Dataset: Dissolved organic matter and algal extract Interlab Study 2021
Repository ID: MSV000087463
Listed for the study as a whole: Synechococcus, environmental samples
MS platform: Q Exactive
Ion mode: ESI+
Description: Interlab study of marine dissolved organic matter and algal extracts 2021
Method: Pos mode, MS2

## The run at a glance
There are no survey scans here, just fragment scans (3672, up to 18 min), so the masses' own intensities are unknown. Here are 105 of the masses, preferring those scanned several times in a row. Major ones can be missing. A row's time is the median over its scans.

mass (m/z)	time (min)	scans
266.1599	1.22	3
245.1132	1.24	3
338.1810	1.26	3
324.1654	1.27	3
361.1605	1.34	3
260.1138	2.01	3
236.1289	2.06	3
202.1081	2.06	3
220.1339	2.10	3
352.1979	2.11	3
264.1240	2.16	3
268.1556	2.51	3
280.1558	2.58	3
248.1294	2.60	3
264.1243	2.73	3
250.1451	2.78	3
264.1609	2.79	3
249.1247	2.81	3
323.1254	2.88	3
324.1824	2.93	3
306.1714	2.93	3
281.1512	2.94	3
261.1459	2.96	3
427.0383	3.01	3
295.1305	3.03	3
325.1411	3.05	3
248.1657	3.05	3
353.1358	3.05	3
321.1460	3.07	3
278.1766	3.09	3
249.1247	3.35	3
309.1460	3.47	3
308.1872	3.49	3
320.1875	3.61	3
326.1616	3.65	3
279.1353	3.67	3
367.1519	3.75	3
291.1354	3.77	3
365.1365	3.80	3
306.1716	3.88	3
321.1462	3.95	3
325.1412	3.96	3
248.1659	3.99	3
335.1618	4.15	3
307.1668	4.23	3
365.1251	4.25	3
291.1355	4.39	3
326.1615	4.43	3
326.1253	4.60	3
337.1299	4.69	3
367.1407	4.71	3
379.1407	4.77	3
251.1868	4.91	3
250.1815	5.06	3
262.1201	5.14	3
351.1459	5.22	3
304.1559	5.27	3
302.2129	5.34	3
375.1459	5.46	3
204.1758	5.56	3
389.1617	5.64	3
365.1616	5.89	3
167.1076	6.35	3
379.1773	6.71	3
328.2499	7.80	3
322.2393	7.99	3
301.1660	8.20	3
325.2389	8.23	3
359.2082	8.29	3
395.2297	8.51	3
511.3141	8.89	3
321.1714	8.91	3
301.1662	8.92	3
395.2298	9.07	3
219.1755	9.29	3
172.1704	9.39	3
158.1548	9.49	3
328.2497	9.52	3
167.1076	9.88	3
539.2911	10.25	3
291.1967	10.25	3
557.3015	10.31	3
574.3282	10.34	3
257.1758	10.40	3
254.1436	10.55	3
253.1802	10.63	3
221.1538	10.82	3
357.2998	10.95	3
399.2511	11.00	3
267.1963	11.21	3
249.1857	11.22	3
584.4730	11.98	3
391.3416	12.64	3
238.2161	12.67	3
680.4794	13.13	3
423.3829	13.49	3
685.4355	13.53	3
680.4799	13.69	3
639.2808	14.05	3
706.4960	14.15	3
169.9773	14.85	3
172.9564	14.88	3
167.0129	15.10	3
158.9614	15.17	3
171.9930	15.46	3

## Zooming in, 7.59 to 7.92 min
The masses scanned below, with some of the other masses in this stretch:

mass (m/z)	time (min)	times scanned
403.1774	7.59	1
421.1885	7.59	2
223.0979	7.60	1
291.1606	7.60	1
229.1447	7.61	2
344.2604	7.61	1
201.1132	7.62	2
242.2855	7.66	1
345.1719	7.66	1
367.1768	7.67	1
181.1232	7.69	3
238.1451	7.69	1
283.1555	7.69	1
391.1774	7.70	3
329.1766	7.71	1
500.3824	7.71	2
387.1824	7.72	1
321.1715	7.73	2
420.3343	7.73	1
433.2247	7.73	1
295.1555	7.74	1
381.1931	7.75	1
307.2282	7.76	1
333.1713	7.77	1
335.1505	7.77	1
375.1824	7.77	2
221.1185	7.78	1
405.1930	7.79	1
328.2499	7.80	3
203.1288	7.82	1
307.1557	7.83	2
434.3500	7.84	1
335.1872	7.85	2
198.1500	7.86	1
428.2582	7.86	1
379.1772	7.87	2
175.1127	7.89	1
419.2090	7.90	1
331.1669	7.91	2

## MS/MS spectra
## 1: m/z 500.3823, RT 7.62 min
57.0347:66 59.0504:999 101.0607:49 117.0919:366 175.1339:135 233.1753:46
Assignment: [M+NH4]+ of C24H50O9; best candidate, uncertain: PPG (8), CC(O)COC(C)COC(C)COC(C)COC(C)COC(C)COC(C)COC(C)CO. (p = 0.57).
Peak formulas, by exact mass:
  233.1753 C12H25O4+
  175.1339 C9H19O3+
  117.0919 C6H13O2+
  101.0607 C5H9O2+
  59.0504 C3H7O+
  57.0347 C3H5O+
Structure candidates for C24H50O9 [M+NH4]+, most likely first:
  57% PPG (8), CC(O)COC(C)COC(C)COC(C)COC(C)COC(C)COC(C)COC(C)CO
  8% CC(O)COC(C)COC(C)COC(C)COCC(C)OCC(C)OCC(C)OCC(C)O
  35% none of these

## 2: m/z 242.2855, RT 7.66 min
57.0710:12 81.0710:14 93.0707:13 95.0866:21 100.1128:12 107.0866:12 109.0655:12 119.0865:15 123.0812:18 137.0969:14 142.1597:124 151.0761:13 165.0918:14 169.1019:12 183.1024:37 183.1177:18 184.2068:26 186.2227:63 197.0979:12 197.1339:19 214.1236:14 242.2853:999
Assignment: Tentatively Tetrabutylammonium, CCCC[N+](CCCC)(CCCC)CCCC or a related isomer (C16H36N, [M]+).

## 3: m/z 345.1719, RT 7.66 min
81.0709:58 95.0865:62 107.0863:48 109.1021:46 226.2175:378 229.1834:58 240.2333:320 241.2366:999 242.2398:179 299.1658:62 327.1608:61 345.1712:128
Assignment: Ion C20H25O5+, likely [M+H]+ of C20H24O5; structure open. Much of the strong signal is not assigned to this ion.

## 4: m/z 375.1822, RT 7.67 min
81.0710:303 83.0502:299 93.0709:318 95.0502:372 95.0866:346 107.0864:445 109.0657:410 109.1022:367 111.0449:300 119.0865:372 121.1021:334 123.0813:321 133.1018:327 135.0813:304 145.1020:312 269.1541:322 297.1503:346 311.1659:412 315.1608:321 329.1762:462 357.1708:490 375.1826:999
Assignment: Ion C21H27O6+, likely [M+H]+ of C21H26O6; structure open. (p = 0.85).
Peak formulas, by exact mass:
  375.1826 C21H27O6+ (precursor)
  357.1708 C21H25O5+ loss of H2O
  329.1762 C20H25O4+ loss of CH2O2
  315.1608 C19H23O4+ loss of C2H4O2
  311.1659 C20H23O3+ loss of CH2O2 + H2O
  297.1503 C19H21O3+ loss of C2H6O3
  269.1541 C18H21O2+ loss of C3H6O4
  145.1020 C11H13+
  119.0865 C9H11+
  111.0449 C6H7O2+
  109.1022 C8H13+
  109.0657 C7H9O+
  107.0864 C8H11+
  95.0866 C7H11+
  95.0502 C6H7O+
  93.0709 C7H9+
  83.0502 C5H7O+
  81.0710 C6H9+
Structure candidates for C21H26O6 [M+H]+, most likely first:
  15% CC(C)C12OC1C1OC13C1(C)CCC4=C(COC4=O)C1CC1(C)OC13C2O
  12% Picrasin b, COC1=C(C)C2CC(=O)OC3CC4C(C)=CC(O)C(=O)C4(C)C(C1=O)C32C
  9% CC(C)C12OC1(C)C1OC13C1(C)CCC4=C(COC4=O)C1CC1OC13C2O
  7% CC(C)C12OC1C1OC13C1(C)CCC4=C(COC4=O)C1CC1OC13C2(C)O
  57% none of these

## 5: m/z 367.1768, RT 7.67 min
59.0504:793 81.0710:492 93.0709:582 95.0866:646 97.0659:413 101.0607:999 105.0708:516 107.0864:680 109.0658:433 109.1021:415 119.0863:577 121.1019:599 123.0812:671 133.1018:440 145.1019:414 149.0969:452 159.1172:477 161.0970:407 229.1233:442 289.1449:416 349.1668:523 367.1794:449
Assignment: Ion formula C19H27O7+; adduct and structure open. (p = 1.00).
Peak formulas, by exact mass:
  367.1794 C19H27O7+ (precursor)
  349.1668 C19H25O6+ loss of H2O
  289.1449 C17H21O4+ loss of C2H6O3
  229.1233 C15H17O2+ loss of C4H10O5
  161.0970 C11H13O+
  159.1172 C12H15+
  149.0969 C10H13O+
  145.1019 C11H13+
  119.0863 C9H11+
  109.1021 C8H13+
  109.0658 C7H9O+
  107.0864 C8H11+
  105.0708 C8H9+
  101.0607 C5H9O2+
  97.0659 C6H9O+
  95.0866 C7H11+
  93.0709 C7H9+
  81.0710 C6H9+
  59.0504 C3H7O+

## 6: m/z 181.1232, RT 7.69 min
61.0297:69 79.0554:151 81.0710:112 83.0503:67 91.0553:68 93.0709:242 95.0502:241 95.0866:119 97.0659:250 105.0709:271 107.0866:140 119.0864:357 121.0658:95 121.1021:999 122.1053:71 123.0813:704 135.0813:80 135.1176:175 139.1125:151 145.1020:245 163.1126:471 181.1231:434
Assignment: Ion formula C11H17O2+; adduct and structure open. (p = 1.00).
Peak formulas, by exact mass:
  181.1231 C11H17O2+ (precursor)
  163.1126 C11H15O+ loss of H2O
  145.1020 C11H13+ loss of 2 H2O
  139.1125 C9H15O+ loss of C2H2O
  135.1176 C10H15+ loss of CH2O2
  121.0658 C8H9O+ loss of C3H8O
  119.0864 C9H11+ loss of C2H6O2
  107.0866 C8H11+ loss of C3H6O2
  105.0709 C8H9+ loss of C3H8O2
  97.0659 C6H9O+ loss of C5H8O
  95.0866 C7H11+ loss of C4H6O2
  95.0502 C6H7O+ loss of C5H10O
  93.0709 C7H9+ loss of C4H8O2
  91.0553 C7H7+ loss of C4H10O2
  83.0503 C5H7O+ loss of C6H10O
  81.0710 C6H9+ loss of C5H8O2
  79.0554 C6H7+ loss of C5H10O2
  61.0297 C2H5O2+ loss of C9H12

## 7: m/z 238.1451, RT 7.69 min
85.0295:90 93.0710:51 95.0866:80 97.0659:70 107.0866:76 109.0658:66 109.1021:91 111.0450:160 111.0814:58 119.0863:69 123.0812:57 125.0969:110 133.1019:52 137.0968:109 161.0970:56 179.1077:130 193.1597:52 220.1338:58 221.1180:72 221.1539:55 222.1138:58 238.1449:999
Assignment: Ion formula C13H20NO3+; adduct and structure open. (p = 1.00).
Peak formulas, by exact mass:
  238.1449 C13H20NO3+ (precursor)
  222.1138 C12H16NO3+ loss of CH4
  221.1180 C13H17O3+ loss of NH3
  220.1338 C13H18NO2+ loss of H2O
  179.1077 C11H15O2+ loss of C2H5NO
  161.0970 C11H13O+ loss of C2H7NO2
  137.0968 C9H13O+ loss of C4H7NO2
  125.0969 C8H13O+ loss of C5H7NO2
  119.0863 C9H11+ loss of C4H9NO3
  111.0814 C7H11O+ loss of C6H9NO2
  111.0450 C6H7O2+ loss of C7H13NO
  109.1021 C8H13+ loss of C5H7NO3
  109.0658 C7H9O+ loss of C6H11NO2
  107.0866 C8H11+ loss of C5H9NO3
  97.0659 C6H9O+ loss of C7H11NO2
  95.0866 C7H11+ loss of C6H9NO3
  93.0710 C7H9+ loss of C6H11NO3
  85.0295 C4H5O2+ loss of C9H15NO

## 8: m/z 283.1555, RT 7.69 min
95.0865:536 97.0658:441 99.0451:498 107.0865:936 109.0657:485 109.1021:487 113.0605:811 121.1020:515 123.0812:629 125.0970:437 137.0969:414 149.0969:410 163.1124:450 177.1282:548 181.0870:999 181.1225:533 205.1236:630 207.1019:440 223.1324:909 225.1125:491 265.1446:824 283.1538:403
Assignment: Ion C15H23O5+, likely [M+H]+ of C15H22O5; structure open. (p = 0.92).
Peak formulas, by exact mass:
  283.1538 C15H23O5+ (precursor)
  265.1446 C15H21O4+ loss of H2O
  225.1125 C12H17O4+ loss of C3H6O
  207.1019 C12H15O3+ loss of C3H8O2
  205.1236 C13H17O2+ loss of C2H6O3
  181.1225 C11H17O2+ loss of C4H6O3
  181.0870 C10H13O3+ loss of C5H10O2
  177.1282 C12H17O+ loss of C3H6O4
  163.1124 C11H15O+ loss of C4H8O4
  149.0969 C10H13O+ loss of C5H10O4
  137.0969 C9H13O+ loss of C6H10O4
  125.0970 C8H13O+ loss of C7H10O4
  113.0605 C6H9O2+ loss of C9H14O3
  109.1021 C8H13+ loss of C7H10O5
  109.0657 C7H9O+ loss of C8H14O4
  107.0865 C8H11+ loss of C7H12O5
  99.0451 C5H7O2+ loss of C10H16O3
  97.0658 C6H9O+ loss of C9H14O4
  95.0865 C7H11+ loss of C8H12O5

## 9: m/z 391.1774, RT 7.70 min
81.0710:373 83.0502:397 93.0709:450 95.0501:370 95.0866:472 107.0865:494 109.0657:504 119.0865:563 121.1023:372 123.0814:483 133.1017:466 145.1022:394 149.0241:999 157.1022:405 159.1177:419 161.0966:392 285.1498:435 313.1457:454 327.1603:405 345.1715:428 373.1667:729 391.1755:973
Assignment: Ion C21H27O7+, likely [M+H]+ of C21H26O7; structure open. (p = 0.83).
Peak formulas, by exact mass:
  391.1755 C21H27O7+ (precursor)
  373.1667 C21H25O6+ loss of H2O
  345.1715 C20H25O5+ loss of CH2O2
  327.1603 C20H23O4+ loss of CH2O2 + H2O
  313.1457 C19H21O4+ loss of C2H6O3
  285.1498 C18H21O3+ loss of C3H6O4
  161.0966 C11H13O+
  159.1177 C12H15+
  157.1022 C12H13+
  149.0241 C8H5O3+
  145.1022 C11H13+
  119.0865 C9H11+
  109.0657 C7H9O+
  107.0865 C8H11+
  95.0866 C7H11+
  95.0501 C6H7O+
  93.0709 C7H9+
  83.0502 C5H7O+
  81.0710 C6H9+
Structure candidates for C21H26O7 [M+H]+, most likely first:
  8% CC1C(C)C23C(OC(=O)C2C)OC24C(=O)OC1C32C(C)C1OC(=O)C(C)C14C
  4% COC1C(=O)C=C(C)C2CC3OC(=O)CC4C(C)C(=O)C5(O)OCC34C5C21C
  88% none of these

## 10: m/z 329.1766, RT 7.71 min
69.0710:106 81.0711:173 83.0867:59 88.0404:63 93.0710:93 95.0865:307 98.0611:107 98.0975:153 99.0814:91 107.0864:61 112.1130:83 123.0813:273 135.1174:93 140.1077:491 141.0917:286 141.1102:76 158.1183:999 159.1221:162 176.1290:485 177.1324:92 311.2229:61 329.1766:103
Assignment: Best ion formula, uncertain: C20H25O4+. Much of the strong signal is not assigned to this ion.

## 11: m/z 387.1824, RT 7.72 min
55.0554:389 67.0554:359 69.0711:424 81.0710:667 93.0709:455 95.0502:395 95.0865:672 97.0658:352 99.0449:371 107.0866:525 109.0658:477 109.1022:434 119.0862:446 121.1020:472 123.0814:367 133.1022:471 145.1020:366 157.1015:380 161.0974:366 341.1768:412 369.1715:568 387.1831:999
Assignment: Ion formula C22H27O6+; adduct and structure open. (p = 1.00).
Peak formulas, by exact mass:
  387.1831 C22H27O6+ (precursor)
  369.1715 C22H25O5+ loss of H2O
  341.1768 C21H25O4+ loss of CH2O2
  161.0974 C11H13O+
  157.1015 C12H13+
  145.1020 C11H13+
  119.0862 C9H11+
  109.1022 C8H13+
  109.0658 C7H9O+
  107.0866 C8H11+
  99.0449 C5H7O2+
  97.0658 C6H9O+
  95.0865 C7H11+
  95.0502 C6H7O+
  93.0709 C7H9+
  81.0710 C6H9+
  69.0711 C5H9+
  67.0554 C5H7+
  55.0554 C4H7+

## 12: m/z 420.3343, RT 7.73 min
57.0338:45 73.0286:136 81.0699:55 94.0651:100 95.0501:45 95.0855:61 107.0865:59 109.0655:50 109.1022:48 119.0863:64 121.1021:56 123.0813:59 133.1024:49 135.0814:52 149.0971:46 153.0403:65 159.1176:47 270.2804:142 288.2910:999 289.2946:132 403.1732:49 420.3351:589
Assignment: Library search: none. Formula candidates: C22H46NO6+ 0.52. Assuming C22H46NO6+: peaks explained: 288.2910 C17H38NO2+, 270.2804 C17H36NO+, 159.1176 C12H15+, 153.0403 C4H9O6+, 149.0971 C10H13O+, 119.0863 C9H11+, 109.1022 C8H13+, 109.0655 C7H9O+, 107.0865 C8H11+, 95.0855 C7H11+, 95.0501 C6H7O+, 81.0699 C6H9+, 73.0286 C3H5O2+, 57.0338 C3H5O+. Mass differences fit C5H8O4 to 288.2910.

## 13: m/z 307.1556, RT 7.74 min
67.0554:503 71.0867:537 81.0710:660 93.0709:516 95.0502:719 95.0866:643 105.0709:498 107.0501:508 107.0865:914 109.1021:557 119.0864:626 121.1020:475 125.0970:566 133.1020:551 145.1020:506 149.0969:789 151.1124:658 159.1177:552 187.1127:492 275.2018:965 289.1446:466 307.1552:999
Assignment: Ion C17H23O5+, likely [M+H]+ of C17H22O5; structure open. (p = 0.85).
Peak formulas, by exact mass:
  307.1552 C17H23O5+ (precursor)
  289.1446 C17H21O4+ loss of H2O
  187.1127 C13H15O+ loss of C4H8O4
  159.1177 C12H15+ loss of C5H8O5
  151.1124 C10H15O+ loss of C7H8O4
  149.0969 C10H13O+ loss of C7H10O4
  145.1020 C11H13+ loss of C6H10O5
  125.0970 C8H13O+ loss of C9H10O4
  119.0864 C9H11+ loss of C8H12O5
  109.1021 C8H13+ loss of C9H10O5
  107.0865 C8H11+
  107.0501 C7H7O+
  105.0709 C8H9+
  95.0866 C7H11+
  95.0502 C6H7O+
  93.0709 C7H9+
  81.0710 C6H9+
  71.0867 C5H11+
  67.0554 C5H7+

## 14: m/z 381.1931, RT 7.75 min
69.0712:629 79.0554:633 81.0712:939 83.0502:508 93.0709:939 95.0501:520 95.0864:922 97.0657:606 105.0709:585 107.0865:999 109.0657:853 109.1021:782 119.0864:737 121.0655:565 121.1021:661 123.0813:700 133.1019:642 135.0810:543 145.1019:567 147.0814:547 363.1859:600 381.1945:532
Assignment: Ion C20H29O7+, likely [M+H]+ of C20H28O7; structure open. (p = 0.96).
Peak formulas, by exact mass:
  381.1945 C20H29O7+ (precursor)
  147.0814 C10H11O+
  145.1019 C11H13+
  121.0655 C8H9O+
  119.0864 C9H11+
  109.1021 C8H13+
  109.0657 C7H9O+
  107.0865 C8H11+
  105.0709 C8H9+
  97.0657 C6H9O+
  95.0864 C7H11+
  95.0501 C6H7O+
  93.0709 C7H9+
  83.0502 C5H7O+
  81.0712 C6H9+
  79.0554 C6H7+
  69.0712 C5H9+

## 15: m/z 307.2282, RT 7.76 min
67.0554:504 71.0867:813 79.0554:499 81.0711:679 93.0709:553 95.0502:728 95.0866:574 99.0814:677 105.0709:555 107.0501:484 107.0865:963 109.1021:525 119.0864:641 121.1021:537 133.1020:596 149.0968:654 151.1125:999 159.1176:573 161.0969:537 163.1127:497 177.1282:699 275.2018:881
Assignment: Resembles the [M+H-H2O]+ spectrum of FA 18:3;O2 (m/z 293.2111); the precursor differs by +CH2. That gives C19H31O3+. The formula is firmer than the structure.
Peak formulas, by exact mass:
  275.2018 C18H27O2+ loss of CH4O
  177.1282 C12H17O+ loss of C7H14O2
  163.1127 C11H15O+ loss of C8H16O2
  161.0969 C11H13O+ loss of C8H18O2
  159.1176 C12H15+ loss of C7H16O3
  151.1125 C10H15O+ loss of C9H16O2
  149.0968 C10H13O+ loss of C9H18O2
  119.0864 C9H11+ loss of C10H20O3
  109.1021 C8H13+ loss of C11H18O3
  107.0865 C8H11+
  107.0501 C7H7O+
  105.0709 C8H9+
  99.0814 C6H11O+
  95.0866 C7H11+
  95.0502 C6H7O+
  93.0709 C7H9+
  81.0711 C6H9+
  79.0554 C6H7+
  71.0867 C5H11+
  67.0554 C5H7+

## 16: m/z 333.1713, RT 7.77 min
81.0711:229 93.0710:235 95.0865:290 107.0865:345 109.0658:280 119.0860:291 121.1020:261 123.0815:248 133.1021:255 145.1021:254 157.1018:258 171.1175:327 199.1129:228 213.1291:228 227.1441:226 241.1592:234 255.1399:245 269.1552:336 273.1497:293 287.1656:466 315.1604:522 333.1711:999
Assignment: Ion formula C19H25O5+; adduct and structure open. (p = 1.00).
Peak formulas, by exact mass:
  333.1711 C19H25O5+ (precursor)
  315.1604 C19H23O4+ loss of H2O
  287.1656 C18H23O3+ loss of CH2O2
  273.1497 C17H21O3+ loss of C2H4O2
  269.1552 C18H21O2+ loss of CH2O2 + H2O
  255.1399 C17H19O2+ loss of C2H6O3
  241.1592 C17H21O+ loss of C2H4O4
  227.1441 C16H19O+ loss of C3H6O4
  213.1291 C15H17O+ loss of C4H8O4
  199.1129 C14H15O+ loss of C5H10O4
  171.1175 C13H15+ loss of C6H10O5
  157.1018 C12H13+ loss of C7H12O5
  145.1021 C11H13+ loss of C8H12O5
  119.0860 C9H11+
  109.0658 C7H9O+
  107.0865 C8H11+
  95.0865 C7H11+
  93.0710 C7H9+
  81.0711 C6H9+

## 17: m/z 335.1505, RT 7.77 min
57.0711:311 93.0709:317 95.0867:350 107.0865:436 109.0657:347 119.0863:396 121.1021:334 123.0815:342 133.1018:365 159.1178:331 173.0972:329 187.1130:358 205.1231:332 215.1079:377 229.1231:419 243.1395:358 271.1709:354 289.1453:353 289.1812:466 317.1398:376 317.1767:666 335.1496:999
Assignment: Best ion formula, uncertain: C18H23O6+. (p = 0.72).
Peak formulas, by exact mass:
  335.1496 C18H23O6+ (precursor)
  317.1398 C18H21O5+ loss of H2O
  289.1453 C17H21O4+ loss of CH2O2
  243.1395 C16H19O2+ loss of C2H4O4
  229.1231 C15H17O2+ loss of C3H6O4
  215.1079 C14H15O2+ loss of C4H8O4
  205.1231 C13H17O2+ loss of C5H6O4
  187.1130 C13H15O+ loss of C5H8O5
  173.0972 C12H13O+ loss of C6H10O5
  159.1178 C12H15+ loss of C6H8O6
  119.0863 C9H11+
  109.0657 C7H9O+
  107.0865 C8H11+
  95.0867 C7H11+
  93.0709 C7H9+
  57.0711 C4H9+

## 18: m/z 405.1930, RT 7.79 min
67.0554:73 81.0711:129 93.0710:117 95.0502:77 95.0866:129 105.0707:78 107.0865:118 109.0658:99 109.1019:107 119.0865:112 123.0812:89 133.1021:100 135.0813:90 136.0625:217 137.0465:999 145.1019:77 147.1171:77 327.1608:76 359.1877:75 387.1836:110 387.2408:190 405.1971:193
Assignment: Ion C22H29O7+, likely [M+H]+ of C22H28O7; structure open. Much of the strong signal is not assigned to this ion.

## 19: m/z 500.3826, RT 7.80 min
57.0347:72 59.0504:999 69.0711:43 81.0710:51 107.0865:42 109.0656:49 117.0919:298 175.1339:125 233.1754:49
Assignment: [M+NH4]+ of C24H50O9; best candidate, uncertain: PPG (8), CC(O)COC(C)COC(C)COC(C)COC(C)COC(C)COC(C)COC(C)CO. (p = 0.56).
Peak formulas, by exact mass:
  233.1754 C12H25O4+
  175.1339 C9H19O3+
  117.0919 C6H13O2+
  109.0656 C7H9O+
  107.0865 C8H11+
  81.0710 C6H9+
  69.0711 C5H9+
  59.0504 C3H7O+
  57.0347 C3H5O+
Structure candidates for C24H50O9 [M+NH4]+, most likely first:
  56% PPG (8), CC(O)COC(C)COC(C)COC(C)COC(C)COC(C)COC(C)COC(C)CO
  8% CC(O)COC(C)COC(C)COC(C)COCC(C)OCC(C)OCC(C)OCC(C)O
  36% none of these

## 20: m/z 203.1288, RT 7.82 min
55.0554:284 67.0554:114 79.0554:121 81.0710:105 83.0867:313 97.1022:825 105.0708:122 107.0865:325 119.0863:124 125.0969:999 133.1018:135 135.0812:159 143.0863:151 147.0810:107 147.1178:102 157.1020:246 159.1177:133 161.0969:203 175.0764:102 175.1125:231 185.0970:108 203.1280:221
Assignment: Tentatively COC(=O)CCCCCCCC(=O)O or a related isomer (C10H18O4, [M+H]+). (p = 0.51).
Peak formulas, by exact mass:
  203.1280 C10H19O4+ (precursor)
  125.0969 C8H13O+ loss of C2H6O3
  119.0863 C9H11+
  107.0865 C8H11+
  105.0708 C8H9+
  97.1022 C7H13+ loss of C3H6O4
  83.0867 C6H11+ loss of C4H8O4
  81.0710 C6H9+ loss of C4H10O4
  79.0554 C6H7+
  67.0554 C5H7+ loss of C5H12O4
  55.0554 C4H7+ loss of C6H12O4
Structure candidates for C10H18O4 [M+H]+, most likely first:
  36% COC(=O)CCCCCCCC(=O)O
  9% Sebacic acid, O=C(O)CCCCCCCCC(=O)O
  55% none of these

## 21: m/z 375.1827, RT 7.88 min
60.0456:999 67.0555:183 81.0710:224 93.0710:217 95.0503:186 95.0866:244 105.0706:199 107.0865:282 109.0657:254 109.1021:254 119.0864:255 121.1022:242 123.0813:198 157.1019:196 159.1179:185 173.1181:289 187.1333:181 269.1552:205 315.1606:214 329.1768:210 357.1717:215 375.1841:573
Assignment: Ion C21H27O6+, likely [M+H]+ of C21H26O6; structure open. (p = 0.85).
Peak formulas, by exact mass:
  375.1841 C21H27O6+ (precursor)
  357.1717 C21H25O5+ loss of H2O
  329.1768 C20H25O4+ loss of CH2O2
  315.1606 C19H23O4+ loss of C2H4O2
  269.1552 C18H21O2+ loss of C3H6O4
  187.1333 C10H19O3+ loss of C11H8O3
  173.1181 C9H17O3+
  159.1179 C12H15+
  157.1019 C12H13+
  119.0864 C9H11+
  109.1021 C8H13+
  109.0657 C7H9O+
  107.0865 C8H11+
  105.0706 C8H9+
  95.0866 C7H11+
  95.0503 C6H7O+
  93.0710 C7H9+
  81.0710 C6H9+
  67.0555 C5H7+

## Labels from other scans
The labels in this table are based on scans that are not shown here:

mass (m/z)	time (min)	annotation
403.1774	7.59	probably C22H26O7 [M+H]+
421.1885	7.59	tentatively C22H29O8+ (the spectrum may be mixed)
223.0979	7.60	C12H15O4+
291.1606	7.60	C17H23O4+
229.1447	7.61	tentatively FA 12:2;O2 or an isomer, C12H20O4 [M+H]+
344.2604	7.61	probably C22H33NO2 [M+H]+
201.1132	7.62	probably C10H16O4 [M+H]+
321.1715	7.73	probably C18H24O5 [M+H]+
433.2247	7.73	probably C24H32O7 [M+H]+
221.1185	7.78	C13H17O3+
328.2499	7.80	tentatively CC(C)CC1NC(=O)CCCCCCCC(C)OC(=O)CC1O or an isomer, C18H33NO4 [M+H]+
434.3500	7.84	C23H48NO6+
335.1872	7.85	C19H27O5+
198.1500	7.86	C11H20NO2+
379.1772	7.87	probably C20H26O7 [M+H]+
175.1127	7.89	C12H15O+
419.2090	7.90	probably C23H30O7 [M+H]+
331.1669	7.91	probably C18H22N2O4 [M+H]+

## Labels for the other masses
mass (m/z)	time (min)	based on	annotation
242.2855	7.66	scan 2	tentatively Tetrabutylammonium or an isomer, C16H36N [M]+, usually a lab contaminant
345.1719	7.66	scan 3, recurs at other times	probably C20H24O5 [M+H]+ (the spectrum may be mixed) (perhaps background, or a peak's tail)
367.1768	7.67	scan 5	C19H27O7+
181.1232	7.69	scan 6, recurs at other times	C11H17O2+ (perhaps background, or a peak's tail)
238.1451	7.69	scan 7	C13H20NO3+
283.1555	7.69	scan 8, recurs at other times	probably C15H22O5 [M+H]+ (perhaps background, or a peak's tail)
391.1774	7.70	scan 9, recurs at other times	probably C21H26O7 [M+H]+ (perhaps background, or a peak's tail)
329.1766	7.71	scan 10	tentatively C20H25O4+ (the spectrum may be mixed)
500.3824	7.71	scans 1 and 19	tentatively PPG (8), C24H50O9 [M+NH4]+, usually a lab contaminant
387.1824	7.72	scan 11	C22H27O6+
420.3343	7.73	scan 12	no label
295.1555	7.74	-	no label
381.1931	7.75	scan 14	probably C20H28O7 [M+H]+
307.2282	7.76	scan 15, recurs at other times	C19H31O3+ (perhaps background, or a peak's tail)
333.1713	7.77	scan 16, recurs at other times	C19H25O5+ (perhaps background, or a peak's tail)
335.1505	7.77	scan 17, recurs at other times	tentatively C18H23O6+ (perhaps background, or a peak's tail)
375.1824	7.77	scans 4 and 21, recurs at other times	probably C21H26O6 [M+H]+ (perhaps background, or a peak's tail)
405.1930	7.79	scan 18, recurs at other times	probably C22H28O7 [M+H]+ (the spectrum may be mixed) (perhaps background, or a peak's tail)
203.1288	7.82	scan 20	tentatively COC(=O)CCCCCCCC(=O)O or an isomer, C10H18O4 [M+H]+
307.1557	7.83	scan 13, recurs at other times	probably C17H22O5 [M+H]+ (perhaps background, or a peak's tail)
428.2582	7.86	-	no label